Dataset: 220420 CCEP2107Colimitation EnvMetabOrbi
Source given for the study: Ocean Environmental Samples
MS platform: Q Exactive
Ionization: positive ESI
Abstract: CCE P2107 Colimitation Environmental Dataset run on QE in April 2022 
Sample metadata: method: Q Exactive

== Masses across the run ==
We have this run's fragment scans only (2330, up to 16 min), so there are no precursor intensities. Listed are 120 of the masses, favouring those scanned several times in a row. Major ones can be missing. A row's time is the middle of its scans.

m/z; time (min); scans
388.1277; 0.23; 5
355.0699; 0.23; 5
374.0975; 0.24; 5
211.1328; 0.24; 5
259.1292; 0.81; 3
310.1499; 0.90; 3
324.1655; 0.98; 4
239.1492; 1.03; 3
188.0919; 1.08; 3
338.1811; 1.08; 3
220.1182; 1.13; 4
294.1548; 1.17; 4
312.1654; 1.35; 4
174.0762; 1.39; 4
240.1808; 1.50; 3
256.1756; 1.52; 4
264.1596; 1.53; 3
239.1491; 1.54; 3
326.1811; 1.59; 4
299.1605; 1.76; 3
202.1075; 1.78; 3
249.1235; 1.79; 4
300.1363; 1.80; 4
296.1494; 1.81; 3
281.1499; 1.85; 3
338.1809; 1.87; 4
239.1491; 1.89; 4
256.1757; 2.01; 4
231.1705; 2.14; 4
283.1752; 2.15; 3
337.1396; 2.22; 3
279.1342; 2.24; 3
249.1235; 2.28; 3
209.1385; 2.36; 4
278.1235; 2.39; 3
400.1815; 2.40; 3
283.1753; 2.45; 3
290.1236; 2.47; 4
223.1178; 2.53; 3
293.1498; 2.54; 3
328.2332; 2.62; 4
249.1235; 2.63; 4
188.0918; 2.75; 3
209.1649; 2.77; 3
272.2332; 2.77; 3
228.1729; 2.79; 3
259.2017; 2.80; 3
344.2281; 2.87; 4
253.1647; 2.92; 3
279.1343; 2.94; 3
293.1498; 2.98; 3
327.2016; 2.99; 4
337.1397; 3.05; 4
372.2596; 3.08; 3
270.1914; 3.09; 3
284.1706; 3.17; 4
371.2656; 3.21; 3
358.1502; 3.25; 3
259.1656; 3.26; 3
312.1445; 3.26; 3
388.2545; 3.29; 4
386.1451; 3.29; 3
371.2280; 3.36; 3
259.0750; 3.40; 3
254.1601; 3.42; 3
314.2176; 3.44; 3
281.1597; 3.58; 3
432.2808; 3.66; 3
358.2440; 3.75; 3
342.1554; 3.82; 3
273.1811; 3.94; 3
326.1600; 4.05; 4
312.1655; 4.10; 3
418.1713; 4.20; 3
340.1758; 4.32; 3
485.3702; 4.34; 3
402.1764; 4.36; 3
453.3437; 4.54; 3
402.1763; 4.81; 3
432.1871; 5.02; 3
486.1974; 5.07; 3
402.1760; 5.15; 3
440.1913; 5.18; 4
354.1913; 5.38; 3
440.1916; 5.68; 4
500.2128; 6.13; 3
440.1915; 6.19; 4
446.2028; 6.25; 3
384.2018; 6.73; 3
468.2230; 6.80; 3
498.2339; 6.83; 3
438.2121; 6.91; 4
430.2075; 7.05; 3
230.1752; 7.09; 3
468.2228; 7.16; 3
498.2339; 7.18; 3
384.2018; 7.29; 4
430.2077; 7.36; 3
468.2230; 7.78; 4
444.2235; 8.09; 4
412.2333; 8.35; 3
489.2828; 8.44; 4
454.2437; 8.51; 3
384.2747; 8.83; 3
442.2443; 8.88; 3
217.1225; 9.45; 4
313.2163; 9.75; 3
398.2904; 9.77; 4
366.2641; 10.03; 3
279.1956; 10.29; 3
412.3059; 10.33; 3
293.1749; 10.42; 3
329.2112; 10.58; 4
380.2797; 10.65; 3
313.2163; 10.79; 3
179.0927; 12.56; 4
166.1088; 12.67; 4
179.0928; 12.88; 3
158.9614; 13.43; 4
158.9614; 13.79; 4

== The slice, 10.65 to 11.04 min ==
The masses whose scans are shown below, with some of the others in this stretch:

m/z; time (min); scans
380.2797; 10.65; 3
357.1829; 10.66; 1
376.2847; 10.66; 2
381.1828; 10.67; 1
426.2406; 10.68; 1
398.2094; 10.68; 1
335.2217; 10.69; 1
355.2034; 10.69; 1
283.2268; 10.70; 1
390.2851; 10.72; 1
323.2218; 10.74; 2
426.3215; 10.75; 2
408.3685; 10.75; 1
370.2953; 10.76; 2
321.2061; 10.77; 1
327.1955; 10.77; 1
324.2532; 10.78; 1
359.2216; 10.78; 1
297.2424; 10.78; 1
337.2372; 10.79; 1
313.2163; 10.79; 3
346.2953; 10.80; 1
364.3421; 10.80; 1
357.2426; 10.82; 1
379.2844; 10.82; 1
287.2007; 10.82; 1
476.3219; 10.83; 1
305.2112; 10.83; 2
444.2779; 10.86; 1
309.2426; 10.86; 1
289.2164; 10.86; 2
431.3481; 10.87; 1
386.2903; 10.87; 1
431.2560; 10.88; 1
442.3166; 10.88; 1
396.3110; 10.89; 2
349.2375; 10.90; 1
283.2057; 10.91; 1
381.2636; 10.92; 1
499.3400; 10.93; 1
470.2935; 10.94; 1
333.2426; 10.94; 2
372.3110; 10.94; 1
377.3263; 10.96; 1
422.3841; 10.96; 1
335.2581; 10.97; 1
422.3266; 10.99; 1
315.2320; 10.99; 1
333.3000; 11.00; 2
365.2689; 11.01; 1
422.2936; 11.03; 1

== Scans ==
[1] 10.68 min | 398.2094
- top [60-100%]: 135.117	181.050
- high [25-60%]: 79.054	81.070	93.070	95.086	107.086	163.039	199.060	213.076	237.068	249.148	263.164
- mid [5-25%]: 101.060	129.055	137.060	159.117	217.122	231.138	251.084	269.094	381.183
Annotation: Neutral losses: NH3 to 381.183. Low-mass fragments fit 159.117 C12H15+, 137.060 C8H9O2+, 135.117 C10H15+, 129.055 C6H9O3+, 107.086 C8H11+, 101.060 C5H9O2+, 95.086 C7H11+, 93.070 C7H9+, 81.070 C6H9+, 79.054 C6H7+. Ranked ion formulas (unconfirmed): C20H33NO5P+ 0.14.

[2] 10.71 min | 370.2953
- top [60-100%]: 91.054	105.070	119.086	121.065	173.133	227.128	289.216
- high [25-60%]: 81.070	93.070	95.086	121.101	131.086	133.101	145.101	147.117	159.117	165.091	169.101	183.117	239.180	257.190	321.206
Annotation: Likely formula C21H36O4 ([M+NH4]+, ion C21H40NO4+). Confidence 0.94.
Peaks: 289.216 C19H29O2+; 257.190 C18H25O+; 239.180 C18H23+; 227.128 C12H19O4+; 183.117 C14H15+; 173.133 C13H17+; 169.101 C13H13+; 165.091 C10H13O2+; 159.117 C12H15+; 147.117 C11H15+; 145.101 C11H13+; 133.101 C10H13+; 131.086 C10H11+; 121.101 C9H13+; 121.065 C8H9O+; 119.086 C9H11+; 105.070 C8H9+; 95.086 C7H11+; 93.070 C7H9+; 91.054 C7H7+; 81.070 C6H9+

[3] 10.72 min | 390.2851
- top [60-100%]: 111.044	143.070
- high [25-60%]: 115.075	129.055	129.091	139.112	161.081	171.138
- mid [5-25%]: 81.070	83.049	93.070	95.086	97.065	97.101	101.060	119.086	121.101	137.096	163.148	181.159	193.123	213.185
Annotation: Likely formula C20H36O6 ([M+NH4]+, ion C20H40NO6+). Confidence 0.95. Likely class: Fatty Acyls.
Peaks: 213.185 C13H25O2+; 193.123 C12H17O2+; 181.159 C12H21O+; 171.138 C10H19O2+; 163.148 C12H19+; 161.081 C7H13O4+; 143.070 C7H11O3+; 139.112 C9H15O+; 137.096 C9H13O+; 129.091 C7H13O2+; 129.055 C6H9O3+; 121.101 C9H13+; 119.086 C9H11+; 115.075 C6H11O2+; 111.044 C6H7O2+; 101.060 C5H9O2+; 97.101 C7H13+; 97.065 C6H9O+; 95.086 C7H11+; 93.070 C7H9+; 83.049 C5H7O+; 81.070 C6H9+

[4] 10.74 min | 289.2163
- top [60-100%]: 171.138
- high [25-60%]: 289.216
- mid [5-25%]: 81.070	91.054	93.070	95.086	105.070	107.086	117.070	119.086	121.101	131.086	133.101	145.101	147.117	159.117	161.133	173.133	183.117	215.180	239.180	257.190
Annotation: The ion is C19H29O2+. Confidence 1.00.
Peaks: 289.216 C19H29O2+ (precursor); 257.190 C18H25O+ (loss of CH4O); 239.180 C18H23+; 215.180 C16H23+ (loss of C3H6O2); 173.133 C13H17+; 171.138 C10H19O2+; 161.133 C12H17+; 159.117 C12H15+; 147.117 C11H15+; 145.101 C11H13+; 133.101 C10H13+; 131.086 C10H11+; 121.101 C9H13+; 119.086 C9H11+; 117.070 C9H9+; 107.086 C8H11+; 105.070 C8H9+; 95.086 C7H11+; 93.070 C7H9+; 91.054 C7H7+; 81.070 C6H9+

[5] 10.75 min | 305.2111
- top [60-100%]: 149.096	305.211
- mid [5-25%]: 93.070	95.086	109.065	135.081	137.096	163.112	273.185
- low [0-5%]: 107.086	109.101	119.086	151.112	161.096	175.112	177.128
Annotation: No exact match. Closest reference: FA 18:3;O ([M+H-H2O]+ 277.2162), shifted by +27.9949 (+CO). That gives C19H29O3+. The formula is firmer than the structure.
Peaks: 305.211 C19H29O3+ (precursor); 177.128 C12H17O+; 175.112 C12H15O+; 163.112 C11H15O+; 161.096 C11H13O+; 151.112 C10H15O+; 149.096 C10H13O+; 137.096 C9H13O+; 135.081 C9H11O+; 119.086 C9H11+; 109.101 C8H13+; 109.065 C7H9O+; 107.086 C8H11+; 95.086 C7H11+; 93.070 C7H9+

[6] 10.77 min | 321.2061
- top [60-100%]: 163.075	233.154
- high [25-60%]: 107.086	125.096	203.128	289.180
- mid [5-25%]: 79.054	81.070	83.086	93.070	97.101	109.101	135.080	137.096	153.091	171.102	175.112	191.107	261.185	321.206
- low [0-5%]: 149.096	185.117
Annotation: The ion is C19H29O4+. Confidence 1.00.
Peaks: 321.206 C19H29O4+ (precursor); 289.180 C18H25O3+ (loss of CH4O); 261.185 C17H25O2+ (loss of C2H4O2); 233.154 C15H21O2+ (loss of C4H8O2); 203.128 C10H19O4+; 191.107 C12H15O2+; 185.117 C10H17O3+; 175.112 C12H15O+; 171.102 C9H15O3+; 163.075 C10H11O2+; 153.091 C9H13O2+; 149.096 C10H13O+; 137.096 C9H13O+; 135.080 C9H11O+; 125.096 C8H13O+; 109.101 C8H13+; 107.086 C8H11+; 97.101 C7H13+; 93.070 C7H9+; 83.086 C6H11+; 81.070 C6H9+; 79.054 C6H7+

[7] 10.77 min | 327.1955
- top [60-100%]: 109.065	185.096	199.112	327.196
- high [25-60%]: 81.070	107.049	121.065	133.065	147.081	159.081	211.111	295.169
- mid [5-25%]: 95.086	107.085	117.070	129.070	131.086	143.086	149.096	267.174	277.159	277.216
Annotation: The ion is C21H27O3+. Confidence 1.00.
Peaks: 327.196 C21H27O3+ (precursor); 295.169 C20H23O2+ (loss of CH4O); 277.159 C20H21O+; 267.174 C19H23O+ (loss of C2H4O2); 211.111 C15H15O+; 199.112 C14H15O+; 185.096 C13H13O+; 159.081 C11H11O+; 149.096 C10H13O+; 147.081 C10H11O+; 143.086 C11H11+; 133.065 C9H9O+; 131.086 C10H11+; 129.070 C10H9+; 121.065 C8H9O+; 117.070 C9H9+; 109.065 C7H9O+; 107.085 C8H11+; 107.049 C7H7O+; 95.086 C7H11+; 81.070 C6H9+

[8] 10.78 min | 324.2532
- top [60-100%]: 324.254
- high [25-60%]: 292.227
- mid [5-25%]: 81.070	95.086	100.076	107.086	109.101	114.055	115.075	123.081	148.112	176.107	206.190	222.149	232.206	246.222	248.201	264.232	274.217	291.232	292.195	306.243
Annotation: The ion is C19H34NO3+. Confidence 0.99.
Peaks: 324.254 C19H34NO3+ (precursor); 306.243 C19H32NO2+ (loss of H2O); 292.227 C18H30NO2+ (loss of CH4O); 274.217 C18H28NO+; 264.232 C17H30NO+ (loss of C2H4O2); 248.201 C16H26NO+ (loss of C3H8O2); 246.222 C17H28N+ (loss of C2H6O3); 232.206 C16H26N+ (loss of C3H8O3); 222.149 C13H20NO2+; 206.190 C14H24N+; 176.107 C11H14NO+; 148.112 C10H14N+; 123.081 C8H11O+; 115.075 C6H11O2+; 114.055 C5H8NO2+; 109.101 C8H13+; 107.086 C8H11+; 100.076 C5H10NO+; 95.086 C7H11+; 81.070 C6H9+

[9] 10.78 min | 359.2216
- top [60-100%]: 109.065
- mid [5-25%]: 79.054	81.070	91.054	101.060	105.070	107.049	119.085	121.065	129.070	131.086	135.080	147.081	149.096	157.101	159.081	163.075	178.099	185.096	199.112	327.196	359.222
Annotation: The ion is C22H31O4+. Confidence 1.00.
Peaks: 359.222 C22H31O4+ (precursor); 327.196 C21H27O3+ (loss of CH4O); 199.112 C14H15O+; 185.096 C13H13O+; 163.075 C10H11O2+; 159.081 C11H11O+; 157.101 C12H13+; 149.096 C10H13O+; 147.081 C10H11O+; 135.080 C9H11O+; 131.086 C10H11+; 129.070 C10H9+; 121.065 C8H9O+; 119.085 C9H11+; 109.065 C7H9O+; 107.049 C7H7O+; 105.070 C8H9+; 101.060 C5H9O2+; 91.054 C7H7+; 81.070 C6H9+; 79.054 C6H7+

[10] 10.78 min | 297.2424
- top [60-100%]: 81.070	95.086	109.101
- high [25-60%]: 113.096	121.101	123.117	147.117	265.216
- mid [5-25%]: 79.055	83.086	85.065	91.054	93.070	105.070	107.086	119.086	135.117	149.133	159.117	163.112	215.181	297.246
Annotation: The ion is C18H33O3+. Confidence 1.00.
Peaks: 265.216 C17H29O2+ (loss of CH4O); 215.181 C16H23+; 163.112 C11H15O+; 159.117 C12H15+; 149.133 C11H17+; 147.117 C11H15+; 135.117 C10H15+; 123.117 C9H15+; 121.101 C9H13+; 119.086 C9H11+; 113.096 C7H13O+; 109.101 C8H13+; 107.086 C8H11+; 105.070 C8H9+; 95.086 C7H11+; 93.070 C7H9+; 91.054 C7H7+; 85.065 C5H9O+; 83.086 C6H11+; 81.070 C6H9+; 79.055 C6H7+

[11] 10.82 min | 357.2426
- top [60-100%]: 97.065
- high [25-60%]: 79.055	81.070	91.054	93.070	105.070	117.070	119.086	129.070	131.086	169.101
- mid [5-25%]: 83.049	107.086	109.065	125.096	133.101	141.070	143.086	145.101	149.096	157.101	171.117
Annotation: The ion is C23H33O3+. Confidence 1.00.
Peaks: 171.117 C13H15+; 169.101 C13H13+; 157.101 C12H13+; 149.096 C10H13O+; 145.101 C11H13+; 143.086 C11H11+; 141.070 C11H9+; 133.101 C10H13+; 131.086 C10H11+; 129.070 C10H9+; 125.096 C8H13O+; 119.086 C9H11+; 117.070 C9H9+; 109.065 C7H9O+; 107.086 C8H11+; 105.070 C8H9+; 97.065 C6H9O+; 93.070 C7H9+; 91.054 C7H7+; 83.049 C5H7O+; 81.070 C6H9+; 79.055 C6H7+

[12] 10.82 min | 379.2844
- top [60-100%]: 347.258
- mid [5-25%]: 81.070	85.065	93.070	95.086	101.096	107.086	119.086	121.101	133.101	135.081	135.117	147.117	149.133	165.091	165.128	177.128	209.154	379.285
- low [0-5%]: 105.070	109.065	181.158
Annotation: The ion is C23H39O4+. Confidence 0.99.
Peaks: 379.285 C23H39O4+ (precursor); 347.258 C22H35O3+ (loss of CH4O); 209.154 C13H21O2+; 181.158 C12H21O+; 177.128 C12H17O+; 165.128 C11H17O+; 165.091 C10H13O2+; 149.133 C11H17+; 147.117 C11H15+; 135.117 C10H15+; 135.081 C9H11O+; 133.101 C10H13+; 121.101 C9H13+; 119.086 C9H11+; 109.065 C7H9O+; 107.086 C8H11+; 105.070 C8H9+; 101.096 C6H13O+; 95.086 C7H11+; 93.070 C7H9+; 85.065 C5H9O+; 81.070 C6H9+

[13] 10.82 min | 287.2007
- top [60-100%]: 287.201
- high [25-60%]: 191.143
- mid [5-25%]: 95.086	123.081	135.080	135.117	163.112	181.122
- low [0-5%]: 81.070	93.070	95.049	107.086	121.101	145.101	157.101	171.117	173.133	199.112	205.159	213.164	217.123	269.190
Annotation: The ion is C19H27O2+. Confidence 1.00.
Peaks: 287.201 C19H27O2+ (precursor); 269.190 C19H25O+ (loss of H2O); 217.123 C14H17O2+ (loss of C5H10); 213.164 C16H21+ (loss of C3H6O2); 205.159 C14H21O+ (loss of C5H6O); 199.112 C14H15O+ (loss of C5H12O); 191.143 C13H19O+ (loss of C6H8O); 181.122 C11H17O2+; 173.133 C13H17+; 171.117 C13H15+; 163.112 C11H15O+; 157.101 C12H13+; 145.101 C11H13+; 135.117 C10H15+; 135.080 C9H11O+; 123.081 C8H11O+; 121.101 C9H13+; 107.086 C8H11+; 95.086 C7H11+; 95.049 C6H7O+; 93.070 C7H9+; 81.070 C6H9+

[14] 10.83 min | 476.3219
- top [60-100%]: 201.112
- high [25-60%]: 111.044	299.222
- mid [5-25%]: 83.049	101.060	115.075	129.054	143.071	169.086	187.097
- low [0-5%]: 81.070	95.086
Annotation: Likely formula C24H42O8 ([M+NH4]+, ion C24H46NO8+). Confidence 0.97.
Peaks: 299.222 C17H31O4+; 201.112 C10H17O4+; 187.097 C9H15O4+; 169.086 C9H13O3+; 143.071 C7H11O3+; 129.054 C6H9O3+; 115.075 C6H11O2+; 111.044 C6H7O2+; 101.060 C5H9O2+; 95.086 C7H11+; 83.049 C5H7O+; 81.070 C6H9+

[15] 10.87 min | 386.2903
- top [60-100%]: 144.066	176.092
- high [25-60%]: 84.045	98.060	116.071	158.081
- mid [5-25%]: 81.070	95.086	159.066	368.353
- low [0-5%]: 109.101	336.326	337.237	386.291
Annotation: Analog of aminoadipic-acid-C14:0 (CCCCCCCCCCCCCC(=O)NC(CCCC(=O)O)C(=O)O); mass difference +14.0157, +CH2. That gives C21H39NO5 ([M+H]+). Probably one more CH2 (methylated form or homolog); the site is not known.
Peaks: 386.291 C21H40NO5+ (precursor); 176.092 C7H14NO4+; 159.066 C7H11O4+; 158.081 C7H12NO3+; 144.066 C6H10NO3+; 116.071 C5H10NO2+; 109.101 C8H13+; 98.060 C5H8NO+; 95.086 C7H11+; 84.045 C4H6NO+; 81.070 C6H9+

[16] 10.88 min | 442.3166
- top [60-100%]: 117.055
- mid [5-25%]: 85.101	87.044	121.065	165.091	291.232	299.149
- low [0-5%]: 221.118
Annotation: The ion is C24H44NO6+. Confidence 1.00.
Peaks: 299.149 C15H23O6+; 291.232 C19H31O2+; 221.118 C13H17O3+; 165.091 C10H13O2+; 121.065 C8H9O+; 117.055 C5H9O3+; 87.044 C4H7O2+; 85.101 C6H13+

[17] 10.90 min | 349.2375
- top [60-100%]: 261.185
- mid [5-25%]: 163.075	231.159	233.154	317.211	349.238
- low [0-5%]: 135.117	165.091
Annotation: The ion is C21H33O4+. Confidence 1.00.
Peaks: 349.238 C21H33O4+ (precursor); 317.211 C20H29O3+ (loss of CH4O); 261.185 C17H25O2+ (loss of C4H8O2); 233.154 C15H21O2+; 231.159 C12H23O4+; 165.091 C10H13O2+; 163.075 C10H11O2+; 135.117 C10H15+

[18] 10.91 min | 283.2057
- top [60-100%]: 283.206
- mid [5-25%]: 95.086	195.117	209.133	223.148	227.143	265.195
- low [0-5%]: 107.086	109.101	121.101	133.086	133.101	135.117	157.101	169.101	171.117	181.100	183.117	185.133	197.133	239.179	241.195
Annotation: The ion is C20H27O+. Confidence 1.00.
Peaks: 283.206 C20H27O+ (precursor); 265.195 C20H25+ (loss of H2O); 241.195 C18H25+ (loss of C2H2O); 239.179 C18H23+ (loss of C2H4O); 227.143 C16H19O+ (loss of C4H8); 223.148 C17H19+ (loss of C3H8O); 209.133 C16H17+ (loss of C4H10O); 197.133 C15H17+ (loss of C5H10O); 195.117 C15H15+ (loss of C5H12O); 185.133 C14H17+ (loss of C6H10O); 183.117 C14H15+; 171.117 C13H15+; 169.101 C13H13+; 157.101 C12H13+; 135.117 C10H15+; 133.101 C10H13+; 121.101 C9H13+; 109.101 C8H13+; 107.086 C8H11+; 95.086 C7H11+

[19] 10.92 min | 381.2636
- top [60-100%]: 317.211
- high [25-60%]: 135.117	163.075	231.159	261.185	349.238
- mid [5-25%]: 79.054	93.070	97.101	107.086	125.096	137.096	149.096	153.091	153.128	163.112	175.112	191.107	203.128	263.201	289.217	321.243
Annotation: The ion is C22H37O5+. Confidence 0.91.
Peaks: 349.238 C21H33O4+ (loss of CH4O); 321.243 C20H33O3+ (loss of C2H4O2); 317.211 C20H29O3+; 289.217 C19H29O2+ (loss of C3H8O3); 263.201 C17H27O2+; 261.185 C17H25O2+; 231.159 C12H23O4+; 203.128 C10H19O4+; 191.107 C12H15O2+; 175.112 C12H15O+; 163.112 C11H15O+; 163.075 C10H11O2+; 153.128 C10H17O+; 153.091 C9H13O2+; 149.096 C10H13O+; 137.096 C9H13O+; 135.117 C10H15+; 125.096 C8H13O+; 107.086 C8H11+; 97.101 C7H13+; 93.070 C7H9+; 79.054 C6H7+

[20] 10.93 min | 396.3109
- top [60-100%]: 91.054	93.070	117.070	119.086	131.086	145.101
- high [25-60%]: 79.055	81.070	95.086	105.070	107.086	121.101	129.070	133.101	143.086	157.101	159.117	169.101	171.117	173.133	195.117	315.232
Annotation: The ion is C23H42NO4+. Confidence 0.99.
Peaks: 315.232 C21H31O2+; 195.117 C15H15+; 173.133 C13H17+; 171.117 C13H15+; 169.101 C13H13+; 159.117 C12H15+; 157.101 C12H13+; 145.101 C11H13+; 143.086 C11H11+; 133.101 C10H13+; 131.086 C10H11+; 129.070 C10H9+; 121.101 C9H13+; 119.086 C9H11+; 117.070 C9H9+; 107.086 C8H11+; 105.070 C8H9+; 95.086 C7H11+; 93.070 C7H9+; 91.054 C7H7+; 81.070 C6H9+; 79.055 C6H7+

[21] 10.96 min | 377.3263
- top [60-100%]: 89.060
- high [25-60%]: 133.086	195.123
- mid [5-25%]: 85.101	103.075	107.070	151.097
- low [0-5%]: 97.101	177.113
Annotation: Likely formula C21H44O5 ([M+H]+, ion C21H45O5+). Confidence 0.97. Likely class: Organooxygen compounds.
Peaks: 195.123 C8H19O5+; 151.097 C6H15O4+; 107.070 C4H11O3+; 103.075 C5H11O2+; 97.101 C7H13+; 85.101 C6H13+
Candidates for C21H44O5 [M+H]+, with the chance of each: 0.43 2-[2-[2-(2-tridecoxyethoxy)ethoxy]ethoxy]ethanol, CCCCCCCCCCCCCOCCOCCOCCOCCO; 0.05 2-[2-[2-[2-(11-methyldodecoxy)ethoxy]ethoxy]ethoxy]ethanol, CC(C)CCCCCCCCCCOCCOCCOCCOCCO; 0.52 something else

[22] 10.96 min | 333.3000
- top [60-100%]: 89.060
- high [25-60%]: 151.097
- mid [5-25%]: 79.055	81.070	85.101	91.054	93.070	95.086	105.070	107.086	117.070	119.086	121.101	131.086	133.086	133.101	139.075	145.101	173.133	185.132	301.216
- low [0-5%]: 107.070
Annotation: Likely formula C19H40O4 ([M+H]+, ion C19H41O4+). Confidence 0.95. Likely class: Organooxygen compounds.
Peaks: 151.097 C6H15O4+; 133.101 C10H13+; 121.101 C9H13+; 119.086 C9H11+; 107.086 C8H11+; 107.070 C4H11O3+; 105.070 C8H9+; 95.086 C7H11+; 93.070 C7H9+; 91.054 C7H7+; 85.101 C6H13+; 81.070 C6H9+; 79.055 C6H7+
Candidates for C19H40O4 [M+H]+, with the chance of each: 0.51 2-[2-(2-tridecoxyethoxy)ethoxy]ethanol, CCCCCCCCCCCCCOCCOCCOCCO; 0.49 something else

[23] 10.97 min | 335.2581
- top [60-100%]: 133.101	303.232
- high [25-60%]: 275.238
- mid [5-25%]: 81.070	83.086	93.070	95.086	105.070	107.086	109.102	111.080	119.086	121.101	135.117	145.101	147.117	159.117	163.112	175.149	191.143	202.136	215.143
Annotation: Likely formula C21H34O3 ([M+H]+, ion C21H35O3+). Confidence 0.85.
Peaks: 303.232 C20H31O2+ (loss of CH4O); 275.238 C19H31O+ (loss of C2H4O2); 202.136 C14H18O+•; 191.143 C13H19O+; 175.149 C13H19+; 163.112 C11H15O+; 159.117 C12H15+; 147.117 C11H15+; 145.101 C11H13+; 135.117 C10H15+; 133.101 C10H13+; 121.101 C9H13+; 119.086 C9H11+; 111.080 C7H11O+; 109.102 C8H13+; 107.086 C8H11+; 105.070 C8H9+; 95.086 C7H11+; 93.070 C7H9+; 83.086 C6H11+; 81.070 C6H9+

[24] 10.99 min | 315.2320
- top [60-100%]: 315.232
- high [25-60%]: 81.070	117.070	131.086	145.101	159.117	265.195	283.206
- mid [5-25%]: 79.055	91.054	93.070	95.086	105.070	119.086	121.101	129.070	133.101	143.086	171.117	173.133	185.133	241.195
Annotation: The ion is C21H31O2+. Confidence 1.00.
Peaks: 315.232 C21H31O2+ (precursor); 283.206 C20H27O+ (loss of CH4O); 265.195 C20H25+; 241.195 C18H25+ (loss of C3H6O2); 185.133 C14H17+; 173.133 C13H17+; 171.117 C13H15+; 159.117 C12H15+; 145.101 C11H13+; 143.086 C11H11+; 133.101 C10H13+; 131.086 C10H11+; 129.070 C10H9+; 121.101 C9H13+; 119.086 C9H11+; 117.070 C9H9+; 105.070 C8H9+; 95.086 C7H11+; 93.070 C7H9+; 91.054 C7H7+; 81.070 C6H9+; 79.055 C6H7+

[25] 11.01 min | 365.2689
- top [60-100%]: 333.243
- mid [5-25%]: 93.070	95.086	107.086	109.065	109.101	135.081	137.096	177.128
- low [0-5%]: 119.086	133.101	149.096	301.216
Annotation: The ion is C22H37O4+. Confidence 1.00.
Peaks: 333.243 C21H33O3+ (loss of CH4O); 301.216 C20H29O2+; 177.128 C12H17O+; 149.096 C10H13O+; 137.096 C9H13O+; 135.081 C9H11O+; 133.101 C10H13+; 119.086 C9H11+; 109.101 C8H13+; 109.065 C7H9O+; 107.086 C8H11+; 95.086 C7H11+; 93.070 C7H9+

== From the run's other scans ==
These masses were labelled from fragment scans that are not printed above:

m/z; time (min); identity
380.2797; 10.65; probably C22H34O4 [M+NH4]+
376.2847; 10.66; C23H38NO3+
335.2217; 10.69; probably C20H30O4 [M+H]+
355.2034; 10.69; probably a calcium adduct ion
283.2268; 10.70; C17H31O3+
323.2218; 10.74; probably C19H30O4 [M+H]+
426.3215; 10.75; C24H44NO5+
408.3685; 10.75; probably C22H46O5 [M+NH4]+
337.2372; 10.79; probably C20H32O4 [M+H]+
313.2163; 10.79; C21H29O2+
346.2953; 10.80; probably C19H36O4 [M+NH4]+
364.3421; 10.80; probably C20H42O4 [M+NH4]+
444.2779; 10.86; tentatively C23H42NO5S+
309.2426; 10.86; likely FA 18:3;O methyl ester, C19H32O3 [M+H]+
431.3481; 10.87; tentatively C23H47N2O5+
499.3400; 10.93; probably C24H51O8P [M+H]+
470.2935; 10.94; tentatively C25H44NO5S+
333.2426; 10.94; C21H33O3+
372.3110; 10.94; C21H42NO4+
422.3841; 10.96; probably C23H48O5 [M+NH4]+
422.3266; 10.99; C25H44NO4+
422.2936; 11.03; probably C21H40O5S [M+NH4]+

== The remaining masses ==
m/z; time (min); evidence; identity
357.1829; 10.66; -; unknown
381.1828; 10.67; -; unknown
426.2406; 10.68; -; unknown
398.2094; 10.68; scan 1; unknown
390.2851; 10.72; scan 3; probably C20H36O6 [M+NH4]+
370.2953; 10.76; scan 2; probably C21H36O4 [M+NH4]+
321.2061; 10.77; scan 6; C19H29O4+
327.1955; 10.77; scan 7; C21H27O3+
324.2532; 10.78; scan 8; C19H34NO3+
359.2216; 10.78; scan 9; C22H31O4+
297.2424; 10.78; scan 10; C18H33O3+
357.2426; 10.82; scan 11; C23H33O3+
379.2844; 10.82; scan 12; C23H39O4+
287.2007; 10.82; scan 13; C19H27O2+
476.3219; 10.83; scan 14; probably C24H42O8 [M+NH4]+
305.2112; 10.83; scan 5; C19H29O3+
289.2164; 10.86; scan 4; C19H29O2+
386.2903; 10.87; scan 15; probably C21H39NO5 [M+H]+
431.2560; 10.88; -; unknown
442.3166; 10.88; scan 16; C24H44NO6+
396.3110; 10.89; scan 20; C23H42NO4+
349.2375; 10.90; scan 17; C21H33O4+
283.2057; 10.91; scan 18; C20H27O+
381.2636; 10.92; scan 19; C22H37O5+
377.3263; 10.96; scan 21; probably C21H44O5 [M+H]+
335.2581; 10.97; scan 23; probably C21H34O3 [M+H]+
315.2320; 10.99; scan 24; C21H31O2+
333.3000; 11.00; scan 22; probably C19H40O4 [M+H]+
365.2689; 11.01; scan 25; C22H37O4+